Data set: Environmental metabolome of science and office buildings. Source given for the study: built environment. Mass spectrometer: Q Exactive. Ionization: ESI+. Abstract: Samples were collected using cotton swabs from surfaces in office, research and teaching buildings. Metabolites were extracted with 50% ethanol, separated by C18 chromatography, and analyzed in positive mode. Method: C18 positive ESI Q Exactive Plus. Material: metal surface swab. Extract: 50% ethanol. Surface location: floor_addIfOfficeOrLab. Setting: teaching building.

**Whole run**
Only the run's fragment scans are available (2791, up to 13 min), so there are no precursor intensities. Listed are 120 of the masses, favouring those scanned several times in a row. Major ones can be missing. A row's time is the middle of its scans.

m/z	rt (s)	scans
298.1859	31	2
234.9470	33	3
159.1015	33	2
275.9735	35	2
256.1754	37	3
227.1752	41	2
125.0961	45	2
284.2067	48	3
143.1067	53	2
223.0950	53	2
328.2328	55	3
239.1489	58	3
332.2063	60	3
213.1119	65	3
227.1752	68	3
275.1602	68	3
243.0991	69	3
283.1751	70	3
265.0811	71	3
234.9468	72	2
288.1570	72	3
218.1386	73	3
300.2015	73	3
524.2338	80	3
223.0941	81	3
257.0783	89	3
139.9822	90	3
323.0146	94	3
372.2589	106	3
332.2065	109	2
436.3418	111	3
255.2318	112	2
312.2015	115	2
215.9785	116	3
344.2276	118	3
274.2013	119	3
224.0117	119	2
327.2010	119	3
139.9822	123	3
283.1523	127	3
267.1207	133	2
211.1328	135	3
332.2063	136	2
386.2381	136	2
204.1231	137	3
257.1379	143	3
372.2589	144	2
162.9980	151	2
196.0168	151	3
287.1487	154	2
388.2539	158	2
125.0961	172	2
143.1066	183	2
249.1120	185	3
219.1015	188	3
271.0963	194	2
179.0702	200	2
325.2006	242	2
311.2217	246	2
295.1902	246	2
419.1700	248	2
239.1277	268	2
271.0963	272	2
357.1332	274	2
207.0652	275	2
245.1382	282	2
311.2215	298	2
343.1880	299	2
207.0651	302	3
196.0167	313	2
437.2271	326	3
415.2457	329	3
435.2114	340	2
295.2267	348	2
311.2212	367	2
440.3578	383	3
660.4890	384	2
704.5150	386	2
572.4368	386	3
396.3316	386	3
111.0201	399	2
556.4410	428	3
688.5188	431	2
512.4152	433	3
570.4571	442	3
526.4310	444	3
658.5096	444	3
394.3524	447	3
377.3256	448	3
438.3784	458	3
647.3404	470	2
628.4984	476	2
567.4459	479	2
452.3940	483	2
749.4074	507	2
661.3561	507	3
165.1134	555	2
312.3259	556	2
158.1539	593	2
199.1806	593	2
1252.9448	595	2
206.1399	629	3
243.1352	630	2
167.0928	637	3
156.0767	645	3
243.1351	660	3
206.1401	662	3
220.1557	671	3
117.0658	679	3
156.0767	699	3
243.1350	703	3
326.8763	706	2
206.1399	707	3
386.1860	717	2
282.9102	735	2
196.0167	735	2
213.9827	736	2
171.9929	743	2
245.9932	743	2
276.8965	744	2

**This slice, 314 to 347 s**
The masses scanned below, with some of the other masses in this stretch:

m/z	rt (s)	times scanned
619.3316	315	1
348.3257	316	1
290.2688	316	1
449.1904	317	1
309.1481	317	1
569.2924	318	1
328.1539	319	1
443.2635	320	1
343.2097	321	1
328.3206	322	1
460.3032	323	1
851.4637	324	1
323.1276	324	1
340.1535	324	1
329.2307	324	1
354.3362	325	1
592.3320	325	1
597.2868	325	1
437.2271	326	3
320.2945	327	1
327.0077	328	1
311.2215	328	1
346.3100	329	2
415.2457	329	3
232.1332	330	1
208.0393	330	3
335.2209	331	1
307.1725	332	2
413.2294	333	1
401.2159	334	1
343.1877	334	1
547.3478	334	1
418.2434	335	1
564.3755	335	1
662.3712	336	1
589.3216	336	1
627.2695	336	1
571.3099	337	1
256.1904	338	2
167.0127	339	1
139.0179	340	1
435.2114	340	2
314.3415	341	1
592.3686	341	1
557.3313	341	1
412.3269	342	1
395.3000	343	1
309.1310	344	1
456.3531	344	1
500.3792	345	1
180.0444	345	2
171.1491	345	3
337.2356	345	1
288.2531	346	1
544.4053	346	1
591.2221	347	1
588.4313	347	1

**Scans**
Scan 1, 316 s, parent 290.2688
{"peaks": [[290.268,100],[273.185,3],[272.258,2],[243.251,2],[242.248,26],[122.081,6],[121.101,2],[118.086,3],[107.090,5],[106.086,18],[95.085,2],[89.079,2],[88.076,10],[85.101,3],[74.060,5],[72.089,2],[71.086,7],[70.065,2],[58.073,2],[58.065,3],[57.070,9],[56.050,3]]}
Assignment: The ion is C16H36NO3+. Estimated probability 0.96.
Peak assignments: m/z 290.268 C16H36NO3+ (precursor); m/z 272.258 C16H34NO2+ loss of H2O; m/z 242.248 C15H32NO+ loss of CH4O2; m/z 122.081 C4H12NO3+; m/z 121.101 C9H13+; m/z 118.086 C5H12NO2+; m/z 106.086 C4H12NO2+; m/z 95.085 C7H11+; m/z 88.076 C4H10NO+; m/z 85.101 C6H13+; m/z 74.060 C3H8NO+; m/z 71.086 C5H11+; m/z 70.065 C4H8N+; m/z 58.065 C3H8N+; m/z 57.070 C4H9+; m/z 56.050 C3H6N+

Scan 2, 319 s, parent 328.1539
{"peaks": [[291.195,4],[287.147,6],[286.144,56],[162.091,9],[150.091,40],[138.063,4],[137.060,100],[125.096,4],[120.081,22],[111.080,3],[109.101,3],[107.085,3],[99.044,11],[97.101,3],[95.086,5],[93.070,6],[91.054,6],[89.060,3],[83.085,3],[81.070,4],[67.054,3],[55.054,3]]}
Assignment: Ion C19H22NO4+, likely [M+H]+ of C19H21NO4; structure open. Estimated probability 0.95.
Peak assignments: m/z 286.144 C17H20NO3+ loss of C2H2O; m/z 162.091 C10H12NO+; m/z 150.091 C9H12NO+; m/z 137.060 C8H9O2+; m/z 125.096 C8H13O+; m/z 120.081 C8H10N+; m/z 99.044 C5H7O2+; m/z 95.086 C7H11+; m/z 93.070 C7H9+; m/z 91.054 C7H7+; m/z 81.070 C6H9+

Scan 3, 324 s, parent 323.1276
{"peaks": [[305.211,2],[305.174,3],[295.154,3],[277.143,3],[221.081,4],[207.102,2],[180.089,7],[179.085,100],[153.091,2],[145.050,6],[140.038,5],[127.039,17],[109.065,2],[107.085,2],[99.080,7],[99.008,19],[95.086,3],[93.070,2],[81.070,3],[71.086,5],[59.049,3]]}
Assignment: Ion C20H19O4+, likely [M+H]+ of C20H18O4; structure open. Estimated probability 0.79.
Peak assignments: m/z 179.085 C14H11+; m/z 145.050 C6H9O4+; m/z 127.039 C6H7O3+; m/z 99.080 C6H11O+; m/z 99.008 C4H3O3+; m/z 71.086 C5H11+

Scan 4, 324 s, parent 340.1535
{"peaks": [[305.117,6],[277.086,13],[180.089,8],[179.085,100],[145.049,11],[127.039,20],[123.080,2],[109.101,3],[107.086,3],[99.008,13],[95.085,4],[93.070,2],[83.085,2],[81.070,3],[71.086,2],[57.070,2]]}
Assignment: Appears at about the same time as scan 3, and together they fit one molecule, C20H18O4, as [M+H]+ there and [M+NH4]+ here. That would make the ion C20H22NO4+.
Chance of each structure for C20H18O4 [M+NH4]+: CCOC(=O)C=CC(=O)OCC1c2ccccc2-c2ccccc21 (in silico): 0.12; CCOC(=O)C1C2c3ccccc3C(c3ccccc32)C1C(=O)O: 0.04; not listed: 0.84
Peak assignments: m/z 305.117 C20H17O3+ loss of H2O + NH3; m/z 277.086 C18H13O3+; m/z 179.085 C14H11+; m/z 145.049 C6H9O4+; m/z 127.039 C6H7O3+; m/z 99.008 C4H3O3+; m/z 95.085 C7H11+

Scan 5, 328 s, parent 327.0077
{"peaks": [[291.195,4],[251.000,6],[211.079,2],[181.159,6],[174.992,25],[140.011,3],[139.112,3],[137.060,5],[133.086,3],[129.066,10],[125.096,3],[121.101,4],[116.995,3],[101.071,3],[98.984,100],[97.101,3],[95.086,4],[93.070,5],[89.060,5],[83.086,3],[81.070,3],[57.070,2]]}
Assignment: The ion is C9H19Cl3O4P+. Estimated probability 0.98.
Chance of each structure for C9H18Cl3O4P [M+H]+: Tris(1-chloro-2-propyl)phosphate, CC(CCl)OP(=O)(OC(C)CCl)OC(C)CCl: 0.28; bis(1-chloropropan-2-yl) 2-chloropropyl phosphate, CC(Cl)COP(=O)(OC(C)CCl)OC(C)CCl: 0.05; Tris(2-chloropropyl) phosphate, CC(Cl)COP(=O)(OCC(C)Cl)OCC(C)Cl: 0.04; not listed: 0.63
Peak assignments: m/z 95.086 C7H11+; m/z 93.070 C7H9+

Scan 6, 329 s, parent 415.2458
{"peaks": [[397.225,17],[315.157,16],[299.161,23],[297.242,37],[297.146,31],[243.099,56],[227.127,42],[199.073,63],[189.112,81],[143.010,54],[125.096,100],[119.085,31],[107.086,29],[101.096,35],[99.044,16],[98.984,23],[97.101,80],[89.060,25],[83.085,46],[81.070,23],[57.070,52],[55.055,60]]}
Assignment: Low-mass fragments fit 125.096 C8H13O+, 119.085 C9H11+, 107.086 C8H11+, 101.096 C6H13O+, 99.044 C5H7O2+, 97.101 C7H13+, 89.060 C4H9O2+, 83.085 C6H11+, 81.070 C6H9+, 57.070 C4H9+, 55.055 C4H7+. Commonly read as 89.060 (polyethylene glycol unit), though other structures fit. Formula candidates: C18H40O8P+, score 0.14. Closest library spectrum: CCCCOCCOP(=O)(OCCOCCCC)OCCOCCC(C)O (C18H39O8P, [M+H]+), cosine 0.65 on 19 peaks; too weak to name it.

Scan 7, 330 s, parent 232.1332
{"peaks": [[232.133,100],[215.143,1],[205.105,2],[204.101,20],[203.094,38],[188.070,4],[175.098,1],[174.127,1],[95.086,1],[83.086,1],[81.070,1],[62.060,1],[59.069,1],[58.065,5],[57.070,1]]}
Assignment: [M+H]+ of C14H17NO2, probably 7-Diethylamino-4-methylcoumarin, CCN(CC)c1ccc2c(C)cc(=O)oc2c1. Estimated probability 0.83. Class: Coumarins and derivatives.
Chance of each structure for C14H17NO2 [M+H]+: 7-Diethylamino-4-methylcoumarin, CCN(CC)c1ccc2c(C)cc(=O)oc2c1: 0.83; not listed: 0.17
Peak assignments: m/z 232.133 C14H18NO2+ (precursor); m/z 204.101 C12H14NO2+ loss of C2H4; m/z 203.094 C12H13NO2+•; m/z 188.070 C11H10NO2+ loss of C3H8; m/z 58.065 C3H8N+

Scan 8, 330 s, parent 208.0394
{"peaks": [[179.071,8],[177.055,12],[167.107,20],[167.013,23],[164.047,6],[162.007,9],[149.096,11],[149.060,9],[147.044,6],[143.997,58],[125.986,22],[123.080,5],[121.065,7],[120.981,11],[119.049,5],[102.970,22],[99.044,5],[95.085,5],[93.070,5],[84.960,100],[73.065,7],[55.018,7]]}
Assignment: Probably not a sample metabolite as such: calcium adduct ion, CaC7H10N3O2+. This scan alone may not settle the call. Estimated probability 0.79.

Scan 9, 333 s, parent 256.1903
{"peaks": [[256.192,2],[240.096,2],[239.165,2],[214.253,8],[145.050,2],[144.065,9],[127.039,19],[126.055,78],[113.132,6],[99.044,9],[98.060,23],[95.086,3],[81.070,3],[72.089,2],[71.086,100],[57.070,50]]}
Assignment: Ion C14H26NO3+, likely [M+H]+ of C14H25NO3; structure open. Estimated probability 0.93.
Peak assignments: m/z 256.192 C14H26NO3+ (precursor); m/z 144.065 C6H10NO3+; m/z 127.039 C6H7O3+; m/z 126.055 C6H8NO2+; m/z 113.132 C8H17+; m/z 99.044 C5H7O2+; m/z 98.060 C5H8NO+; m/z 71.086 C5H11+; m/z 57.070 C4H9+

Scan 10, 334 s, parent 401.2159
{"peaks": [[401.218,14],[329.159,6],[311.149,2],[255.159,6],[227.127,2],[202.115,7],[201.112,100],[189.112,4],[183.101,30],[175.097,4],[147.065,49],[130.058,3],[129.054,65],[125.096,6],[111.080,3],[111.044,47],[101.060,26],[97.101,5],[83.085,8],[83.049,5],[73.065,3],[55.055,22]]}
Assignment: The ion is C20H33O8+. Estimated probability 1.00.
Peak assignments: m/z 401.218 C20H33O8+ (precursor); m/z 329.159 C16H25O7+ loss of C4H8O; m/z 255.159 C14H23O4+; m/z 201.112 C10H17O4+; m/z 183.101 C10H15O3+; m/z 147.065 C6H11O4+; m/z 129.054 C6H9O3+; m/z 125.096 C8H13O+; m/z 111.044 C6H7O2+; m/z 101.060 C5H9O2+; m/z 97.101 C7H13+; m/z 83.085 C6H11+; m/z 83.049 C5H7O+; m/z 55.055 C4H7+

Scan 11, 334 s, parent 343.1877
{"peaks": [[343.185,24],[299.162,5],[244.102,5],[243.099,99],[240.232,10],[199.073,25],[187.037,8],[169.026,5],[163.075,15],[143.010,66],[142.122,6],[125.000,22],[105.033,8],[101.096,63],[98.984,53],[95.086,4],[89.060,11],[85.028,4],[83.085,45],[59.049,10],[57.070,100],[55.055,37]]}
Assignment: Ion C14H32O7P+, likely [M+H]+ of C14H31O7P; structure open. Estimated probability 0.95.
Peak assignments: m/z 343.185 C14H32O7P+ (precursor); m/z 299.162 C12H28O6P+ loss of C2H4O; m/z 243.099 C8H20O6P+; m/z 199.073 C6H16O5P+; m/z 187.037 C4H12O6P+; m/z 169.026 C4H10O5P+; m/z 163.075 C10H11O2+; m/z 143.010 C2H8O5P+; m/z 125.000 C2H6O4P+; m/z 105.033 C7H5O+; m/z 101.096 C6H13O+; m/z 98.984 H4O4P+; m/z 89.060 C4H9O2+; m/z 85.028 C4H5O2+; m/z 83.085 C6H11+; m/z 59.049 C3H7O+; m/z 57.070 C4H9+; m/z 55.055 C4H7+

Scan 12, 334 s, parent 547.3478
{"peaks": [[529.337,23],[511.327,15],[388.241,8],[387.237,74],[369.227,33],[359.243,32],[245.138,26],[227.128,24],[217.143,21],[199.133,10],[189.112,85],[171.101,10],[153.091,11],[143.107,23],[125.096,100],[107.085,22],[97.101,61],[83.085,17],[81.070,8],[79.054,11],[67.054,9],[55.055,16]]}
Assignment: Ion C28H51O10+, likely [M+H]+ of C28H50O10; structure open. Estimated probability 0.85.
Peak assignments: m/z 529.337 C28H49O9+ loss of H2O; m/z 511.327 C28H47O8+ loss of 2 H2O; m/z 387.237 C20H35O7+; m/z 369.227 C20H33O6+; m/z 359.243 C19H35O6+; m/z 245.138 C12H21O5+; m/z 227.128 C12H19O4+; m/z 217.143 C11H21O4+; m/z 199.133 C11H19O3+; m/z 189.112 C9H17O4+; m/z 171.101 C9H15O3+; m/z 153.091 C9H13O2+; m/z 143.107 C8H15O2+; m/z 125.096 C8H13O+; m/z 107.085 C8H11+; m/z 97.101 C7H13+; m/z 83.085 C6H11+; m/z 81.070 C6H9+; m/z 79.054 C6H7+; m/z 67.054 C5H7+; m/z 55.055 C4H7+

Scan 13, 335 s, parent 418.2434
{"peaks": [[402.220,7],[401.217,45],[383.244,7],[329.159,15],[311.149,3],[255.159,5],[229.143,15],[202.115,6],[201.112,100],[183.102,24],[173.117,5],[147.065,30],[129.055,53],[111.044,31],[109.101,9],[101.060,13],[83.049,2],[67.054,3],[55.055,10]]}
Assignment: The ion is C20H36NO8+. Estimated probability 1.00.
Peak assignments: m/z 401.217 C20H33O8+ loss of NH3; m/z 329.159 C16H25O7+ loss of C4H11NO; m/z 255.159 C14H23O4+; m/z 229.143 C12H21O4+; m/z 201.112 C10H17O4+; m/z 183.102 C10H15O3+; m/z 173.117 C9H17O3+; m/z 147.065 C6H11O4+; m/z 129.055 C6H9O3+; m/z 111.044 C6H7O2+; m/z 109.101 C8H13+; m/z 101.060 C5H9O2+; m/z 55.055 C4H7+

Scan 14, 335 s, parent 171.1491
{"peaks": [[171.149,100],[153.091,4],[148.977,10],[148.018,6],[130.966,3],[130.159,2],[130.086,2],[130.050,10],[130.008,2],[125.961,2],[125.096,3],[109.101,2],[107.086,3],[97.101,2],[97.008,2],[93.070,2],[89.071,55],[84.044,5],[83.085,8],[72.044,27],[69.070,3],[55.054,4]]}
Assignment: Ion C9H19N2O+, likely [M+H]+ of C9H18N2O; structure open. Estimated probability 0.91.
Chance of each structure for C9H18N2O [M+H]+: 3-Cyclohexyl-1,1-dimethylurea, CN(C)C(=O)NC1CCCCC1: 0.14; not listed: 0.86
Peak assignments: m/z 171.149 C9H19N2O+ (precursor); m/z 125.096 C8H13O+ loss of CH6N2; m/z 107.086 C8H11+; m/z 97.101 C7H13+ loss of C2H6N2O; m/z 89.071 C3H9N2O+ loss of C6H10; m/z 84.044 C4H6NO+ loss of C5H13N; m/z 83.085 C6H11+ loss of C3H8N2O; m/z 72.044 C3H6NO+ loss of C6H13N; m/z 69.070 C5H9+; m/z 55.054 C4H7+

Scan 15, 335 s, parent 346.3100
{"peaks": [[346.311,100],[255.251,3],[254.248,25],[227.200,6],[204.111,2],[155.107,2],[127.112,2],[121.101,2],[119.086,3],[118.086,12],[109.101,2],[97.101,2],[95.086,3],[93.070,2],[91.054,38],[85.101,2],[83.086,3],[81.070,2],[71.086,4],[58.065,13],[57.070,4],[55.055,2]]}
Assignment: Tentatively CC(=O)CCCCCCCCCCCC[N+](C)(C)Cc1ccccc1 or a related isomer (C23H40NO, [M]+). Estimated probability 0.68. Class: Benzene and substituted derivatives.
Peak assignments: m/z 346.311 C23H40NO+ (precursor); m/z 254.248 C16H32NO+ loss of C7H8; m/z 127.112 C8H15O+; m/z 121.101 C9H13+; m/z 119.086 C9H11+; m/z 109.101 C8H13+; m/z 97.101 C7H13+; m/z 95.086 C7H11+; m/z 93.070 C7H9+; m/z 91.054 C7H7+; m/z 85.101 C6H13+; m/z 83.086 C6H11+; m/z 81.070 C6H9+; m/z 71.086 C5H11+; m/z 58.065 C3H8N+; m/z 57.070 C4H9+; m/z 55.055 C4H7+

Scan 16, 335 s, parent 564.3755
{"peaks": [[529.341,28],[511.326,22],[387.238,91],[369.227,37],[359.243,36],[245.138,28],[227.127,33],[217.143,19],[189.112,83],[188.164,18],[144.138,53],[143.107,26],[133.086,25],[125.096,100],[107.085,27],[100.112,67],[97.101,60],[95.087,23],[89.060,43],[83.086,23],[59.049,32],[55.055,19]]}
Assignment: Comes out with scan 12, and the two masses fit one molecule, C28H50O10, as [M+H]+ there and [M+NH4]+ here. So this ion is probably C28H54NO10+.
Peak assignments: m/z 511.326 C28H47O8+ loss of 2 H2O + NH3; m/z 387.238 C20H35O7+; m/z 359.243 C19H35O6+; m/z 245.138 C12H21O5+; m/z 227.127 C12H19O4+; m/z 217.143 C11H21O4+; m/z 189.112 C9H17O4+; m/z 188.164 C10H22NO2+; m/z 143.107 C8H15O2+; m/z 133.086 C6H13O3+; m/z 125.096 C8H13O+; m/z 107.085 C8H11+; m/z 97.101 C7H13+; m/z 89.060 C4H9O2+; m/z 83.086 C6H11+; m/z 59.049 C3H7O+; m/z 55.055 C4H7+

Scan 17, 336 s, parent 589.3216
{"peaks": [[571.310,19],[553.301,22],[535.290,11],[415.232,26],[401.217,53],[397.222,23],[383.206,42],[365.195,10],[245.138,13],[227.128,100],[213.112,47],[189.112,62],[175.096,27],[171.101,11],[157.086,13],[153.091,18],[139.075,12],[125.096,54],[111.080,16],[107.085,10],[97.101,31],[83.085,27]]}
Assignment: The ion is C29H49O12+. Estimated probability 1.00.
Peak assignments: m/z 571.310 C29H47O11+ loss of H2O; m/z 553.301 C29H45O10+ loss of 2 H2O; m/z 535.290 C29H43O9+ loss of 3 H2O; m/z 415.232 C21H35O8+; m/z 401.217 C20H33O8+; m/z 397.222 C21H33O7+; m/z 383.206 C20H31O7+; m/z 365.195 C20H29O6+; m/z 245.138 C12H21O5+; m/z 227.128 C12H19O4+; m/z 213.112 C11H17O4+; m/z 189.112 C9H17O4+; m/z 175.096 C8H15O4+; m/z 171.101 C9H15O3+; m/z 157.086 C8H13O3+; m/z 153.091 C9H13O2+; m/z 139.075 C8H11O2+; m/z 125.096 C8H13O+; m/z 111.080 C7H11O+; m/z 107.085 C8H11+; m/z 97.101 C7H13+; m/z 83.085 C6H11+

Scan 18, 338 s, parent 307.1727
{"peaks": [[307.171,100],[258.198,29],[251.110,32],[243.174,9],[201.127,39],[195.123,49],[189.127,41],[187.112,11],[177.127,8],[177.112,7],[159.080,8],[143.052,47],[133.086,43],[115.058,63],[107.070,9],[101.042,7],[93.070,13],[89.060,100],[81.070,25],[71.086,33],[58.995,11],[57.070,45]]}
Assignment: Losses from the precursor: C4H8 to 251.110. Low-mass fragments fit 107.070 C4H11O3+, 93.070 C7H9+, 89.060 C4H9O2+, 81.070 C6H9+, 71.086 C5H11+, 57.070 C4H9+. Commonly read as 89.060 (polyethylene glycol unit), though other structures fit.

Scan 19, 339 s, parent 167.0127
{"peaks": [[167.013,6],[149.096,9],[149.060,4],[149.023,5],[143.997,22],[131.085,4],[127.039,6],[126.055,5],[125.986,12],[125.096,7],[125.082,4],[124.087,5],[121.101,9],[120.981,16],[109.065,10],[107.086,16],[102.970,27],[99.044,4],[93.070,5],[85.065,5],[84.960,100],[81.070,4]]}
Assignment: Likely inorganic or metal-containing ion. Estimated probability 0.80.

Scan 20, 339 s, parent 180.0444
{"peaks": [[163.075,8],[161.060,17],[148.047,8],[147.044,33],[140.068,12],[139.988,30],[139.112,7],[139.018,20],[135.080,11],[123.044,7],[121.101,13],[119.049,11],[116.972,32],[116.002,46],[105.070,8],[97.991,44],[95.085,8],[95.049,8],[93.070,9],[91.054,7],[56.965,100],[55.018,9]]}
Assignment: Low-mass fragments fit 105.070 C8H9+, 55.018 C3H3O+.

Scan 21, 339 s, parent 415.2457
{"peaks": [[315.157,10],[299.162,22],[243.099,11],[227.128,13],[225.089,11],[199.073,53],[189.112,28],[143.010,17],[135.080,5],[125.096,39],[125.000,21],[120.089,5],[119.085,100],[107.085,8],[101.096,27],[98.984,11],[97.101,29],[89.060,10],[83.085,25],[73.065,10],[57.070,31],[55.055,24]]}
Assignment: Likely bis(2-butoxyethyl) 2-(3-hydroxybutoxy)ethyl phosphate, CCCCOCCOP(=O)(OCCOCCCC)OCCOCCC(C)O or a close isomer (C18H39O8P, [M+H]+). Estimated probability 0.71.
Chance of each structure for C18H39O8P [M+H]+: bis(2-butoxyethyl) 2-(3-hydroxybutoxy)ethyl phosphate, CCCCOCCOP(=O)(OCCOCCCC)OCCOCCC(C)O: 0.09; bis(2-butoxyethyl) 2-(4-hydroxybutoxy)ethyl phosphate, CCCCOCCOP(=O)(OCCOCCCC)OCCOCCCCO: 0.07; not listed: 0.84
Peak assignments: m/z 315.157 C12H28O7P+; m/z 299.162 C12H28O6P+; m/z 243.099 C8H20O6P+; m/z 227.128 C12H19O4+; m/z 225.089 C8H18O5P+; m/z 199.073 C6H16O5P+; m/z 189.112 C9H17O4+; m/z 143.010 C2H8O5P+; m/z 135.080 C9H11O+; m/z 125.096 C8H13O+; m/z 125.000 C2H6O4P+; m/z 119.085 C9H11+; m/z 107.085 C8H11+; m/z 101.096 C6H13O+; m/z 98.984 H4O4P+; m/z 97.101 C7H13+; m/z 89.060 C4H9O2+; m/z 83.085 C6H11+; m/z 73.065 C4H9O+; m/z 57.070 C4H9+; m/z 55.055 C4H7+

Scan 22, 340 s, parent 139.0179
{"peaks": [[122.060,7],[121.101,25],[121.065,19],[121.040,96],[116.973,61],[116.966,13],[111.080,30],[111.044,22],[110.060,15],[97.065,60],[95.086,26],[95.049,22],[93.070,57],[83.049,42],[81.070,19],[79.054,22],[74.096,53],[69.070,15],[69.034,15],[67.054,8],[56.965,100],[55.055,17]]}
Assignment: Low-mass fragments fit 55.055 C4H7+.

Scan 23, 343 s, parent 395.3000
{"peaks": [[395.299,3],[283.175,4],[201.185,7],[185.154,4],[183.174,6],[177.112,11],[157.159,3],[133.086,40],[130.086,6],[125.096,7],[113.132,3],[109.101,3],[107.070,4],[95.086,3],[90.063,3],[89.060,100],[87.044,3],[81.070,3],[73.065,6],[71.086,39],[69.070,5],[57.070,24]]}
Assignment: Ion C20H43O7+, likely [M+H]+ of C20H42O7; structure open. Estimated probability 0.96.
Chance of each structure for C20H42O7 [M+H]+: CCCCCCCCOCCOCCOCCOCCOCCOCCO: 0.46; not listed: 0.54
Peak assignments: m/z 395.299 C20H43O7+ (precursor); m/z 283.175 C12H27O7+; m/z 201.185 C12H25O2+; m/z 183.174 C12H23O+; m/z 177.112 C8H17O4+; m/z 133.086 C6H13O3+; m/z 125.096 C8H13O+; m/z 89.060 C4H9O2+; m/z 73.065 C4H9O+; m/z 71.086 C5H11+; m/z 69.070 C5H9+; m/z 57.070 C4H9+

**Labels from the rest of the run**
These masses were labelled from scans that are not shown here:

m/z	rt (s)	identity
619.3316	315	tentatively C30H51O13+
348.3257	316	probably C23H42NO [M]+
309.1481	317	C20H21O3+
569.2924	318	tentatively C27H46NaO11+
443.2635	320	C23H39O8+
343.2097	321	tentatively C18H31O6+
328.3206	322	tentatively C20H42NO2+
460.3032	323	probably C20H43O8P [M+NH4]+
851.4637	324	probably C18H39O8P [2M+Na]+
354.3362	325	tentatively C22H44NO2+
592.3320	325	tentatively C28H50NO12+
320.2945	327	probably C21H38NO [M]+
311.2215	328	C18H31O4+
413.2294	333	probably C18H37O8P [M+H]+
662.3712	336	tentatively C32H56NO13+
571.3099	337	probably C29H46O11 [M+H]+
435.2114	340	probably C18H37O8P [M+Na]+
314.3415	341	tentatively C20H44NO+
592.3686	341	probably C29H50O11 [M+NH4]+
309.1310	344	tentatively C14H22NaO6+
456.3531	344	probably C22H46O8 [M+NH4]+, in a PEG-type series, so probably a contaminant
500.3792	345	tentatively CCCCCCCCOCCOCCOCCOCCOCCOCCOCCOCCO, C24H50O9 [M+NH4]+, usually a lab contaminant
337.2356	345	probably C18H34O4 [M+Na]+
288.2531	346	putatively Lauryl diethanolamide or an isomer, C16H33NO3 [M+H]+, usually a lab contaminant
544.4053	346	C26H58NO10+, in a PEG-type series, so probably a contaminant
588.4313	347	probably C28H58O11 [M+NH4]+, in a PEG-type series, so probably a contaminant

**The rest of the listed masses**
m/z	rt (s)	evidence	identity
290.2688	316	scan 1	C16H36NO3+
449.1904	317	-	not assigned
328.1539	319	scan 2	probably C19H21NO4 [M+H]+
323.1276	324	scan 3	probably C20H18O4 [M+H]+
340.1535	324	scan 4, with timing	probably [M+NH4]+ of the molecule that gives 323.1276 (C20H18O4)
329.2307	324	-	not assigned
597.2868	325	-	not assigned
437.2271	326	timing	probably [M+Na]+ of the molecule that gives 415.2457 (C18H39O8P), usually a lab contaminant
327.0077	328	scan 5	C9H19Cl3O4P+
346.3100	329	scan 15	tentatively CC(=O)CCCCCCCCCCCC[N+](C)(C)Cc1ccccc1 or an isomer, C23H40NO [M]+, usually a lab contaminant
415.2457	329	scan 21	likely bis(2-butoxyethyl) 2-(3-hydroxybutoxy)ethyl phosphate or an isomer, C18H39O8P [M+H]+, usually a lab contaminant
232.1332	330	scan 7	likely 7-Diethylamino-4-methylcoumarin, C14H17NO2 [M+H]+, usually a lab contaminant
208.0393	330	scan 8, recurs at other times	probably a calcium adduct ion (perhaps background, or a peak's tail)
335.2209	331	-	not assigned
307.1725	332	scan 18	not assigned
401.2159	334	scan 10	C20H33O8+
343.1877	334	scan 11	probably C14H31O7P [M+H]+
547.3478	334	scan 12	probably C28H50O10 [M+H]+
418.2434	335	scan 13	C20H36NO8+
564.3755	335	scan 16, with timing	probably [M+NH4]+ of the molecule that gives 547.3478 (C28H50O10)
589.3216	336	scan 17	C29H49O12+
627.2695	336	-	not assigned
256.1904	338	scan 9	probably C14H25NO3 [M+H]+
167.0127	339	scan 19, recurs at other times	probably an inorganic or metal-containing ion (perhaps background, or a peak's tail)
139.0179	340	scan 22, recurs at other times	not assigned (perhaps background, or a peak's tail)
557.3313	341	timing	probably [M+H-H2O]+ of the molecule that gives 592.3686 (C29H50O11)
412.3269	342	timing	probably [M+NH4]+ of the molecule that gives 395.3000 (C20H42O7)
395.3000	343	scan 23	probably C20H42O7 [M+H]+
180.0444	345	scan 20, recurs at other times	not assigned (perhaps background, or a peak's tail)
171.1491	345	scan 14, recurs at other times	probably C9H18N2O [M+H]+ (perhaps background, or a peak's tail)
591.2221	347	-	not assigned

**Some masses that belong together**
- At 324 s, 2 masses probably come from one molecule, C20H18O4: 323.1276 [M+H]+ and 340.1535 [M+NH4]+.
- At 329 s, 2 masses probably come from one molecule, likely bis(2-butoxyethyl) 2-(3-hydroxybutoxy)ethyl phosphate or an isomer (C18H39O8P), usually a lab contaminant: 415.2457 [M+H]+ and 437.2271 [M+Na]+.
- At 334 s, 2 masses probably come from one molecule, C28H50O10: 547.3478 [M+H]+ and 564.3755 [M+NH4]+.
- At 341 s, 2 masses probably come from one molecule, C29H50O11: 592.3686 [M+NH4]+ and 557.3313 [M+H-H2O]+.
- At 343 s, 2 masses probably come from one molecule, C20H42O7: 395.3000 [M+H]+ and 412.3269 [M+NH4]+.